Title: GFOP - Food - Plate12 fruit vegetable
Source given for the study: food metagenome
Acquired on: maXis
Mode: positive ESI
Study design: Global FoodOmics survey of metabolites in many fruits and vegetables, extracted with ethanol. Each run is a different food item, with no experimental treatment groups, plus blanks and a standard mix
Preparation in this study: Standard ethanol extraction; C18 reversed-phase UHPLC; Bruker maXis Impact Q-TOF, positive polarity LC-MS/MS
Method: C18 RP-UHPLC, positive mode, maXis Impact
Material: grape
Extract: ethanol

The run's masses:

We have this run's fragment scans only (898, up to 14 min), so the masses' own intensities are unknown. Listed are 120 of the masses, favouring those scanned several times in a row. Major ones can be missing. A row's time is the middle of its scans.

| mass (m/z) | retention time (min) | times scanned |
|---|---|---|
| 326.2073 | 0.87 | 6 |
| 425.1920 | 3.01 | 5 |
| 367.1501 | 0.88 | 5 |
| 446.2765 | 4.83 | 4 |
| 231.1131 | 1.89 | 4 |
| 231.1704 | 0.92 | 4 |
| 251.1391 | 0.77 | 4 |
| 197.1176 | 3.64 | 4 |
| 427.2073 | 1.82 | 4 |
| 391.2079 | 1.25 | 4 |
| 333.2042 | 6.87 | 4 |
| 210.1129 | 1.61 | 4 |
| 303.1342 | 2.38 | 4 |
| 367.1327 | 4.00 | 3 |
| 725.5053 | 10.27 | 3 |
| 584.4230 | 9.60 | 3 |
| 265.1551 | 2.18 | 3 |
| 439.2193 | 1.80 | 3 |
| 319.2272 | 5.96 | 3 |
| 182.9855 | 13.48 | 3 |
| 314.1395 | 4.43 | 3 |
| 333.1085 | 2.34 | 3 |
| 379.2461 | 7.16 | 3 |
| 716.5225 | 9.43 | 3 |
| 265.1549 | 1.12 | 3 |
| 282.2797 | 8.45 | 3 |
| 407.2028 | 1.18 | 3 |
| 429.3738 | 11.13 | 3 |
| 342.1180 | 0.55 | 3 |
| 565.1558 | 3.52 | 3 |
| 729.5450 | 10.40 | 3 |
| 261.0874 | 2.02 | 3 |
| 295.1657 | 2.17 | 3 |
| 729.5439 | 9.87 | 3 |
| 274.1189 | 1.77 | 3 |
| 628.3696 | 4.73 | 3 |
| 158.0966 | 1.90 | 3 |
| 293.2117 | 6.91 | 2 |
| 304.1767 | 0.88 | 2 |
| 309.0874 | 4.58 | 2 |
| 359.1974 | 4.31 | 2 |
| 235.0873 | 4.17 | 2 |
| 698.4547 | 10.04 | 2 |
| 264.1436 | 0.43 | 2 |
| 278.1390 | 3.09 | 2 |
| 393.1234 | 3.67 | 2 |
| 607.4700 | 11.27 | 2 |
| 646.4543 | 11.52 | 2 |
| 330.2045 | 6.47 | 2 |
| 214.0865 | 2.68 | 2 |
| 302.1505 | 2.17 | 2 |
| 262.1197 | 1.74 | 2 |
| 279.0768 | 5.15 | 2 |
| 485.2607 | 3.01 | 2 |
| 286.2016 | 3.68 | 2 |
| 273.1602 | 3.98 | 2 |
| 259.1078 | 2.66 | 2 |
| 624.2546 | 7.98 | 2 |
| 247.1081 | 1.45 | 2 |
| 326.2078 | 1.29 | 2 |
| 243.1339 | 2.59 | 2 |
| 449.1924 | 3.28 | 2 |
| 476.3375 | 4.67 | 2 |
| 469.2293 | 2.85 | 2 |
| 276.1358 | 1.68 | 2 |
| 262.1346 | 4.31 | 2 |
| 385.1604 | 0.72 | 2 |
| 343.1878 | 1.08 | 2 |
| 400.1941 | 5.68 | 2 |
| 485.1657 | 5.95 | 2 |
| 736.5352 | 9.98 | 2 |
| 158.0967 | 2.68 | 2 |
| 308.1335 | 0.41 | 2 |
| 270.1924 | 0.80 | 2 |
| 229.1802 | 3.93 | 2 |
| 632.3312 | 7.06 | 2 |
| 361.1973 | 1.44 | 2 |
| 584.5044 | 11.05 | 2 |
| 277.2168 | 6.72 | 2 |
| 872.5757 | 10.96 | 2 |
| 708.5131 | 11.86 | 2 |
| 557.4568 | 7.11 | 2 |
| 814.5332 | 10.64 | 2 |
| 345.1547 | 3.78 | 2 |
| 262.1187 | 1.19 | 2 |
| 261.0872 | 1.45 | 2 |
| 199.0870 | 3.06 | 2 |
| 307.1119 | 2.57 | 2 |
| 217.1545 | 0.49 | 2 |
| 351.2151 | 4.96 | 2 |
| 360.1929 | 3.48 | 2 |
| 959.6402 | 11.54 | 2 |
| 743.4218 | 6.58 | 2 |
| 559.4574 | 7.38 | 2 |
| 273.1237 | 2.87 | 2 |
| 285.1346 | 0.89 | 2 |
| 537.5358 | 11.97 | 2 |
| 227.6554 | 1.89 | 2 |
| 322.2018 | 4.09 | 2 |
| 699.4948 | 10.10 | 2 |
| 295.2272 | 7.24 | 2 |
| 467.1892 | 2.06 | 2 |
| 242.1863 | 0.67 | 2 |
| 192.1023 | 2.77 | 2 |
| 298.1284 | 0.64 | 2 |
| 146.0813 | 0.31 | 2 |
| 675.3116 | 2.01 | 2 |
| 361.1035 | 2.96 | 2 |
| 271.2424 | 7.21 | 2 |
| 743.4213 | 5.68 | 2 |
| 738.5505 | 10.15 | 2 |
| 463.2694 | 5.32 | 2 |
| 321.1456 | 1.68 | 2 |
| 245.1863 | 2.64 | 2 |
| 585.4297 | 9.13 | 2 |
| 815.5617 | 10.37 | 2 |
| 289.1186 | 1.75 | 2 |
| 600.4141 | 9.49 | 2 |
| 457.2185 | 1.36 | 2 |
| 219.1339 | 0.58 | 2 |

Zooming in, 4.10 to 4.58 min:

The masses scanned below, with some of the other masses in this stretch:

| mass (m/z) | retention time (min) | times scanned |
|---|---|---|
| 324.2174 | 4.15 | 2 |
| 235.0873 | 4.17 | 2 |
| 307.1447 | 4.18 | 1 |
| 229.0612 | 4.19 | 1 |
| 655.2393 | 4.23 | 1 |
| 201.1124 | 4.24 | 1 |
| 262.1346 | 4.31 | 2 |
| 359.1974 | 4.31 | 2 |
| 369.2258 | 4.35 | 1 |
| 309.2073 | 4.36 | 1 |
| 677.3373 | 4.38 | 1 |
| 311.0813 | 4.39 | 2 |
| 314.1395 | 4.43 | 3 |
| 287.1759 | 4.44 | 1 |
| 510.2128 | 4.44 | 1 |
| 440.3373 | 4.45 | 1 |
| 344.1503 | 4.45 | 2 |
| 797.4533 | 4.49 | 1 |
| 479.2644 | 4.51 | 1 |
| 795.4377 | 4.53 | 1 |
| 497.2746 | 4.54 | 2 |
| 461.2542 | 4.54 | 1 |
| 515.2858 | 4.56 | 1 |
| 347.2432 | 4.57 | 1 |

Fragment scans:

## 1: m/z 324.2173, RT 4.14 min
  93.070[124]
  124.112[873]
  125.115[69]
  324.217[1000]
Likely formula C18H29NO4 ([M+H]+, ion C18H30NO4+).
Candidates for C18H29NO4 [M+H]+, with the chance of each: CN1C2CCC1CC(OC(=O)C1C(O)C(O)C3CC1C3(C)C)C2, p=0.24; other, p=0.76
Fragment ions: 324.217 C18H30NO4+ (precursor); 124.112 C8H14N+; 93.070 C7H9+

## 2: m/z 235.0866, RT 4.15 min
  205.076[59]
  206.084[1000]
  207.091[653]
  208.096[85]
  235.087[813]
Likely formula C15H10N2O ([M+H]+, ion C15H11N2O+).
Fragment ions: 235.087 C15H11N2O+ (precursor); 207.091 C14H11N2+ (loss of CO); 206.084 C14H10N2+•; 205.076 C14H9N2+ (loss of CH2O)

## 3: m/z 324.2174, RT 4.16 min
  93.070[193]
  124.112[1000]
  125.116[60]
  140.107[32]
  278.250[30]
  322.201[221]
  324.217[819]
Likely formula C18H29NO4 ([M+H]+, ion C18H30NO4+).
Candidates for C18H29NO4 [M+H]+, with the chance of each: CN1C2CCC1CC(OC(=O)C1C(O)C(O)C3CC1C3(C)C)C2, p=0.24; other, p=0.76
Fragment ions: 324.217 C18H30NO4+ (precursor); 124.112 C8H14N+; 93.070 C7H9+

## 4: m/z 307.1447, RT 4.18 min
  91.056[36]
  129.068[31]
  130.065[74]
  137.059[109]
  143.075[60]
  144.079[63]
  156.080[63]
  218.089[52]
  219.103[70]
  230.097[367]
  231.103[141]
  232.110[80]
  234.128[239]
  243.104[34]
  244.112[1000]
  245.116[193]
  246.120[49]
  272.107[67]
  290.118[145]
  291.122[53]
Precursor loses NH3 to 290.118. Ranked ion formulas (unconfirmed): C19H19N2O2+, score 0.94. Top candidate: [M+H]+ of C19H18N2O2. Under C19H19N2O2+: peaks explained: 290.118 C19H16NO2+, 272.107 C19H14NO+, 244.112 C18H14N+, 234.128 C17H16N+, 230.097 C17H12N+, 130.065 C9H8N+.

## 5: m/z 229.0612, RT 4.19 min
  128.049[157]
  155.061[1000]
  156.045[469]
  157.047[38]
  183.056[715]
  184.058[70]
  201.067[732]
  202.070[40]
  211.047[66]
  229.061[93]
Likely formula C12H8N2O3 ([M+H]+, ion C12H9N2O3+).
Candidates for C12H8N2O3 [M+H]+, with the chance of each: 6-Hydroxy-beta-carboline-1-carboxylic acid, O=C(O)c1nccc2c1[nH]c1ccc(O)cc12, p=0.08; 1-hydroxy-9H-pyrido[3,4-b]indole-3-carboxylic acid, O=C(O)c1cc2c([nH]c3ccccc32)c(O)n1, p=0.06; other, p=0.86
Fragment ions: 229.061 C12H9N2O3+ (precursor); 201.067 C11H9N2O2+ (loss of CO); 183.056 C11H7N2O+ (loss of CH2O2); 156.045 C10H6NO+ (loss of C2H3NO2); 155.061 C10H7N2+ (loss of C2H2O3); 128.049 C9H6N+ (loss of C3H3NO3)

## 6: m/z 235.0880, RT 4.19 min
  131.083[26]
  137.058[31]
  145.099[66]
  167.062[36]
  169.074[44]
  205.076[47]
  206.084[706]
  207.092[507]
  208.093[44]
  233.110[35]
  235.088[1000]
Likely formula C15H10N2O ([M+H]+, ion C15H11N2O+).
Fragment ions: 235.088 C15H11N2O+ (precursor); 207.092 C14H11N2+ (loss of CO); 206.084 C14H10N2+•; 205.076 C14H9N2+ (loss of CH2O)

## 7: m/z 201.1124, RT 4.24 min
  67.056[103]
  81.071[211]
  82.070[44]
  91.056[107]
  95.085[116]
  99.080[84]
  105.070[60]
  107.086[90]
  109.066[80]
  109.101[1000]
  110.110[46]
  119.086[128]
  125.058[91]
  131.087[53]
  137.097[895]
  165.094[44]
Likely formula C10H16O4 ([M+H]+, ion C10H17O4+).
Fragment ions: 137.097 C9H13O+ (loss of CH2O2 + H2O); 119.086 C9H11+; 109.101 C8H13+ (loss of C2H4O4); 109.066 C7H9O+ (loss of C3H8O3); 107.086 C8H11+ (loss of C2H6O4); 105.070 C8H9+; 99.080 C6H11O+ (loss of C4H6O3); 95.085 C7H11+ (loss of C3H6O4)

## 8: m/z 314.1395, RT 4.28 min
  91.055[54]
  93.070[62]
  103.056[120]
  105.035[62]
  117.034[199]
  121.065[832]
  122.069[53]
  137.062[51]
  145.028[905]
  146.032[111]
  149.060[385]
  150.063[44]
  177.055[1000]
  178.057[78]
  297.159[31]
Putatively feruloyltyramine (C18H19NO4, [M+H]+): C(Cc1ccc(O)cc1)NC(=O)C=Cc1ccc(O)c(OC)c1.
Fragment ions: 177.055 C10H9O3+ feruloyl acylium; 149.060 C9H9O2+ from *C=Cc1ccc(O)c(OC)c1; 145.028 C9H5O2+ (loss of C9H15NO2); 121.065 C8H9O+ from *CCc1ccc(O)cc1; 117.034 C8H5O+ (loss of C10H15NO3); 93.070 C7H9+

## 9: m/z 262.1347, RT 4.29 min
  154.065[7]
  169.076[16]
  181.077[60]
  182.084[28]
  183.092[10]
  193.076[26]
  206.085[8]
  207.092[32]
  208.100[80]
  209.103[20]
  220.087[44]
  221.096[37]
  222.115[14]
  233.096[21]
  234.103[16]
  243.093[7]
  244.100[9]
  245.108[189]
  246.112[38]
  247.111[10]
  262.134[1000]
Likely formula C17H15N3 ([M+H]+, ion C17H16N3+).
Candidates for C17H15N3 [M+H]+, with the chance of each: 4-cyclopropyl-4,11-dihydro-1H-pyrimido[4,5-a]carbazole, C1=NC(C2CC2)c2ccc3c([nH]c4ccccc43)c2N1, p=0.07; C=CCC1(CCC#N)c2cccnc2-c2ncccc21 (in silico), p=0.04; other, p=0.89
Fragment ions: 262.134 C17H16N3+ (precursor); 245.108 C17H13N2+ (loss of NH3); 234.103 C15H12N3+ (loss of C2H4); 221.096 C14H11N3+•; 220.087 C14H10N3+ (loss of C3H6); 208.100 C14H12N2+•; 207.092 C14H11N2+ (loss of C3H5N); 193.076 C13H9N2+ (loss of C4H7N); 183.092 C12H11N2+ (loss of C5H5N); 182.084 C12H10N2+•; 181.077 C12H9N2+ (loss of C5H7N); 169.076 C11H9N2+ (loss of C6H7N)

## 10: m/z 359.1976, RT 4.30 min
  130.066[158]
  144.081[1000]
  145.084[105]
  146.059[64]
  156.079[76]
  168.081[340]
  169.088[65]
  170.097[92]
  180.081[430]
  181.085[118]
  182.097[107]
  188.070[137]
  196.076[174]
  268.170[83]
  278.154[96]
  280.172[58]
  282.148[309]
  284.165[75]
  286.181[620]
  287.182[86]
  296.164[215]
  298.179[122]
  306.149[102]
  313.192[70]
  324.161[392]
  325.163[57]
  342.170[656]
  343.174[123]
Likely formula C20H26N2O4 ([M+H]+, ion C20H27N2O4+).
Candidates for C20H26N2O4 [M+H]+, with the chance of each: O=C(O)CCCCCCCC1NC(C(=O)O)Cc2c1[nH]c1ccccc21 (in silico), p=0.15; other, p=0.85
Fragment ions: 342.170 C20H24NO4+ (loss of NH3); 324.161 C20H22NO3+ (loss of H2O + NH3); 313.192 C19H25N2O2+ (loss of CH2O2); 306.149 C20H20NO2+ (loss of 2 H2O + NH3); 296.164 C19H22NO2+ (loss of CH5NO2); 286.181 C18H24NO2+ (loss of C2H3NO2); 284.165 C18H22NO2+ (loss of C2H5NO2); 282.148 C18H20NO2+ (loss of C2H7NO2); 278.154 C19H20NO+; 268.170 C18H22NO+ (loss of C2H5NO3); 196.076 C13H10NO+ (loss of C7H17NO3); 188.070 C11H10NO2+ (loss of C9H17NO2); 182.097 C13H12N+ (loss of C7H15NO4); 180.081 C13H10N+ (loss of C7H17NO4); 170.097 C12H12N+ (loss of C8H15NO4); 168.081 C12H10N+ (loss of C8H17NO4); 144.081 C10H10N+; 130.066 C9H8N+

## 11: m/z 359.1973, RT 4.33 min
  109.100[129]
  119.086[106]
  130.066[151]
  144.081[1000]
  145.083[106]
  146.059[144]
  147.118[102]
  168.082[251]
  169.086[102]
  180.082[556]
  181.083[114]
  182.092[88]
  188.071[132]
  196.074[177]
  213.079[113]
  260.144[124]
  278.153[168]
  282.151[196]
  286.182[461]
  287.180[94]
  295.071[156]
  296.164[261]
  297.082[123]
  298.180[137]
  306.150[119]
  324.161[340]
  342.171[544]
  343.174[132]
The ion is C20H27N2O4+.
Fragment ions: 342.171 C20H24NO4+ (loss of NH3); 324.161 C20H22NO3+ (loss of H2O + NH3); 306.150 C20H20NO2+ (loss of 2 H2O + NH3); 298.180 C19H24NO2+ (loss of CH3NO2); 296.164 C19H22NO2+ (loss of CH5NO2); 286.182 C18H24NO2+ (loss of C2H3NO2); 278.153 C16H22O4+•; 260.144 C19H18N+; 213.079 C13H11NO2+•; 196.074 C10H12O4+•; 188.071 C11H10NO2+ (loss of C9H17NO2); 180.082 C13H10N+ (loss of C7H17NO4); 168.082 C12H10N+ (loss of C8H17NO4); 144.081 C10H10N+; 119.086 C9H11+; 109.100 C8H13+

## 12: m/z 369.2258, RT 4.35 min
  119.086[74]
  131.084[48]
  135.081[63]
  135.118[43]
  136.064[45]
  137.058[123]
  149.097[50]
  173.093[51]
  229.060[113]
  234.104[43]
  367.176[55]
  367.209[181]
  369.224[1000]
Low-mass fragments fit 149.097 C10H13O+, 135.118 C10H15+, 135.081 C9H11O+, 119.086 C9H11+.

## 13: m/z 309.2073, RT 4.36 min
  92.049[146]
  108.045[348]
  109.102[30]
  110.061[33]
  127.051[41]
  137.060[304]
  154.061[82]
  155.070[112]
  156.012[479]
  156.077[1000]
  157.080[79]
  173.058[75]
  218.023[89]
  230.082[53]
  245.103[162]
Low-mass fragments fit 137.060 C8H9O2+, 108.045 C6H6NO+, 92.049 C6H6N+.

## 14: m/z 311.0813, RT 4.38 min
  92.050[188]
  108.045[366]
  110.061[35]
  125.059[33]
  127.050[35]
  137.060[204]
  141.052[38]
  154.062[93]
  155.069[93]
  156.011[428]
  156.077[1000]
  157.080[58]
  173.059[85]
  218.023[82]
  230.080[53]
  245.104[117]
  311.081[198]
Likely Sulfadimethoxine, COc1cc(NS(=O)(=O)c2ccc(N)cc2)nc(OC)n1 (C12H14N4O4S, [M+H]+).
Candidates for C12H14N4O4S [M+H]+, with the chance of each: Sulfadimethoxine, COc1cc(NS(=O)(=O)c2ccc(N)cc2)nc(OC)n1, p=0.79; sulphamoprine, COc1cc(OC)nc(NS(=O)(=O)c2ccc(N)cc2)n1, p=0.09; Sulfadoxine, COc1ncnc(NS(=O)(=O)c2ccc(N)cc2)c1OC, p=0.05; other, p=0.07
Fragment ions: 311.081 C12H15N4O4S+ (precursor); 245.104 C12H13N4O2+ (loss of H2O2S); 218.023 C6H8N3O4S+ from *S(=O)(=O)Nc1cc(OC)nc(OC)n1; 156.077 C6H10N3O2+ from *Nc1cc(OC)nc(OC)n1; 156.011 C6H6NO2S+ from *S(=O)(=O)c1ccc(N)cc1; 154.062 C6H8N3O2+ from *Nc1cc(OC)nc(OC)n1; 137.060 C8H9O2+ (loss of C4H6N4O2S); 108.045 C6H6NO+; 92.050 C6H6N+ from *c1ccc(N)cc1

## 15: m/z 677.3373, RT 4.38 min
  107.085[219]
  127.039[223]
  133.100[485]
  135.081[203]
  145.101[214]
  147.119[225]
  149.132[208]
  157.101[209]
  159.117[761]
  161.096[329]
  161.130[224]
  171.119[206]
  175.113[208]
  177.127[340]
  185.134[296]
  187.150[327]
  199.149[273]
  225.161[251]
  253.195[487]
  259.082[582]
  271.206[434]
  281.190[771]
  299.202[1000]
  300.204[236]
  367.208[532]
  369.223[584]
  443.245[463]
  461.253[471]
Low-mass fragments fit 159.117 C12H15+, 149.132 C11H17+, 145.101 C11H13+, 127.039 C6H7O3+, 107.085 C8H11+.

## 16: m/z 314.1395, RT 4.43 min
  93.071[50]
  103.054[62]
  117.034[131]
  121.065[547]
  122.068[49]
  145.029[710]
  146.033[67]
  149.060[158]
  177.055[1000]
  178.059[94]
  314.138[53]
feruloyltyramine, C18H19NO4, [M+H]+, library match (level 2). SMILES COc1cc(C=CC(=O)NCCc2ccc(O)cc2)ccc1O.
Fragment ions: 314.138 C18H20NO4+ (precursor); 177.055 C10H9O3+ feruloyl acylium; 149.060 C9H9O2+ from *C=Cc1ccc(O)c(OC)c1; 145.029 C9H5O2+ (loss of C9H15NO2); 121.065 C8H9O+ from *CCc1ccc(O)cc1; 117.034 C8H5O+ (loss of C10H15NO3); 103.054 C8H7+; 93.071 C7H9+

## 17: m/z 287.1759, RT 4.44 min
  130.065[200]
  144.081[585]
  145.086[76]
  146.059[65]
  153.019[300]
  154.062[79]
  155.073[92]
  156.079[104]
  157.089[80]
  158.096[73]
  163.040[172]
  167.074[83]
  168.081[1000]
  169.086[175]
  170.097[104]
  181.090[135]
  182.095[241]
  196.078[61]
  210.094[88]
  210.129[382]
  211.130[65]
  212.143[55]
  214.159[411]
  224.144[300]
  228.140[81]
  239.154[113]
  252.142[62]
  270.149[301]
[M+H]+ of C17H22N2O2; a weak lead is CCCCCC1NC(C(=O)O)Cc2c1[nH]c1ccccc21 or something close to it.
Candidates for C17H22N2O2 [M+H]+, with the chance of each: CCCCCC1NC(C(=O)O)Cc2c1[nH]c1ccccc21, p=0.39; other, p=0.61
Fragment ions: 270.149 C17H20NO2+ (loss of NH3); 239.154 C16H19N2+ (loss of CH4O2); 224.144 C16H18N+ (loss of CH5NO2); 214.159 C15H20N+ (loss of C2H3NO2); 212.143 C15H18N+ (loss of C2H5NO2); 210.129 C15H16N+ (loss of C2H7NO2); 181.090 C13H11N+•; 170.097 C12H12N+ (loss of C5H11NO2); 168.081 C12H10N+ (loss of C5H13NO2); 158.096 C11H12N+ (loss of C6H11NO2); 144.081 C10H10N+ (loss of C7H13NO2); 130.065 C9H8N+ (loss of C8H15NO2)

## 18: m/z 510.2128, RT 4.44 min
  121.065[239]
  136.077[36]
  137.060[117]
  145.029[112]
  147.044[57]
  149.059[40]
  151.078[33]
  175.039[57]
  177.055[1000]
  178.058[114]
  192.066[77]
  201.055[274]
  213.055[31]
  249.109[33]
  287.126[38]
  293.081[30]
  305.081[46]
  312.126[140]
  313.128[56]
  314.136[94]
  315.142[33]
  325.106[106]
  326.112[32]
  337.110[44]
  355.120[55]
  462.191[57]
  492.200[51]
The ion is C28H32NO8+.
Fragment ions: 462.191 C27H28NO6+ (loss of CH4O2); 305.081 C19H13O4+; 201.055 C12H9O3+; 192.066 C10H10NO3+; 177.055 C10H9O3+; 175.039 C10H7O3+; 149.059 C9H9O2+; 147.044 C9H7O2+; 145.029 C9H5O2+; 137.060 C8H9O2+; 121.065 C8H9O+

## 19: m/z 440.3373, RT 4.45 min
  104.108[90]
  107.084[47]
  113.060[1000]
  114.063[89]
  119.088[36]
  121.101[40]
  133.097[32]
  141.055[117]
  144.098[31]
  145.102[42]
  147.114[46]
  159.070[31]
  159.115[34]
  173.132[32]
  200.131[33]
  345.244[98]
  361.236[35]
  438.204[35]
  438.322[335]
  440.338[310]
Ranked ion formulas (unconfirmed): C25H46NO5+, score 0.80. Under C25H46NO5+: peaks explained: 345.244 C22H33O3+, 145.102 C11H13+, 141.055 C7H9O3+, 121.101 C9H13+, 113.060 C6H9O2+.

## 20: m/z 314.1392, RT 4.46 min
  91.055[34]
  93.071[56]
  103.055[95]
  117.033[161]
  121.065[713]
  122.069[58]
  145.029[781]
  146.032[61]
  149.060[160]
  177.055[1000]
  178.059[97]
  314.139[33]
[M+H]+, C18H19NO4, COc1cc(C=CC(=O)NCCc2ccc(O)cc2)ccc1O, feruloyltyramine [level 2].
Fragment ions: 314.139 C18H20NO4+ (precursor); 177.055 C10H9O3+ feruloyl acylium; 149.060 C9H9O2+ from *C=Cc1ccc(O)c(OC)c1; 145.029 C9H5O2+ (loss of C9H15NO2); 121.065 C8H9O+ from *CCc1ccc(O)cc1; 117.033 C8H5O+ (loss of C10H15NO3); 103.055 C8H7+; 93.071 C7H9+

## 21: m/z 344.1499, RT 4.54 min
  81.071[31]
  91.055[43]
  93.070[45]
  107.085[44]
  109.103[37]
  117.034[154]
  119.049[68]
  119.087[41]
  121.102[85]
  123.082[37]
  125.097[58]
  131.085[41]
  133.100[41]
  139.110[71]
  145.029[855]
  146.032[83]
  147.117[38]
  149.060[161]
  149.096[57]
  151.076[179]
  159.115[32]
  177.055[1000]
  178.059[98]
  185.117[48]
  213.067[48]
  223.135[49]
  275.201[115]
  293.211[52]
Formula C19H21NO5, ion [M+H]+. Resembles n-feruloyl-3-methoxytyramine (COc1cc(C=CC(O)=NCCc2ccc(O)c(OC)c2)ccc1O) but not peak for peak; possibly an isomer.
Fragment ions: 177.055 C10H9O3+ (loss of C9H13NO2); 151.076 C9H11O2+ (loss of C10H11NO3); 149.060 C9H9O2+ (loss of C10H13NO3); 145.029 C9H5O2+ (loss of C10H17NO3); 119.049 C8H7O+; 117.034 C8H5O+

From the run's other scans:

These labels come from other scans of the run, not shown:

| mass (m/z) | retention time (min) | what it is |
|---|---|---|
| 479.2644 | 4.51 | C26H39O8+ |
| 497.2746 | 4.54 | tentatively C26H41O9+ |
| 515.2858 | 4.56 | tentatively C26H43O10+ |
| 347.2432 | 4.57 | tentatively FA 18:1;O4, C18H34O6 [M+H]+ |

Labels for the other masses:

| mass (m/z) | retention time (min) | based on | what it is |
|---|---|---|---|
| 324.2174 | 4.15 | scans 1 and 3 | probably C18H29NO4 [M+H]+ |
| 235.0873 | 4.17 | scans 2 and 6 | probably C15H10N2O [M+H]+ |
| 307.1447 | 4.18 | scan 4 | unknown |
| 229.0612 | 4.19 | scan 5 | probably C12H8N2O3 [M+H]+ |
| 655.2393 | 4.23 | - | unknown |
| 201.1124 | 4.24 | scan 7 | probably C10H16O4 [M+H]+ |
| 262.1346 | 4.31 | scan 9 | probably C17H15N3 [M+H]+ |
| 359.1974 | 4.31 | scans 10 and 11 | probably C20H26N2O4 [M+H]+ |
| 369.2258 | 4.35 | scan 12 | unknown |
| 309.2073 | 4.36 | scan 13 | unknown |
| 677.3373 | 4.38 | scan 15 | unknown |
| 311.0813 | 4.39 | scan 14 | likely Sulfadimethoxine, C12H14N4O4S [M+H]+, often an added standard |
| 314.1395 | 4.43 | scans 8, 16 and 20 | putatively feruloyltyramine, C18H19NO4 [M+H]+ |
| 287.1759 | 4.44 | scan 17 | tentatively CCCCCC1NC(C(=O)O)Cc2c1[nH]c1ccccc21 or an isomer, C17H22N2O2 [M+H]+ |
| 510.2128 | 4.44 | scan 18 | C28H32NO8+ |
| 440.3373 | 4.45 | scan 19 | unknown |
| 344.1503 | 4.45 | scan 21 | tentatively n-feruloyl-3-methoxytyramine or an isomer, C19H21NO5 [M+H]+ |
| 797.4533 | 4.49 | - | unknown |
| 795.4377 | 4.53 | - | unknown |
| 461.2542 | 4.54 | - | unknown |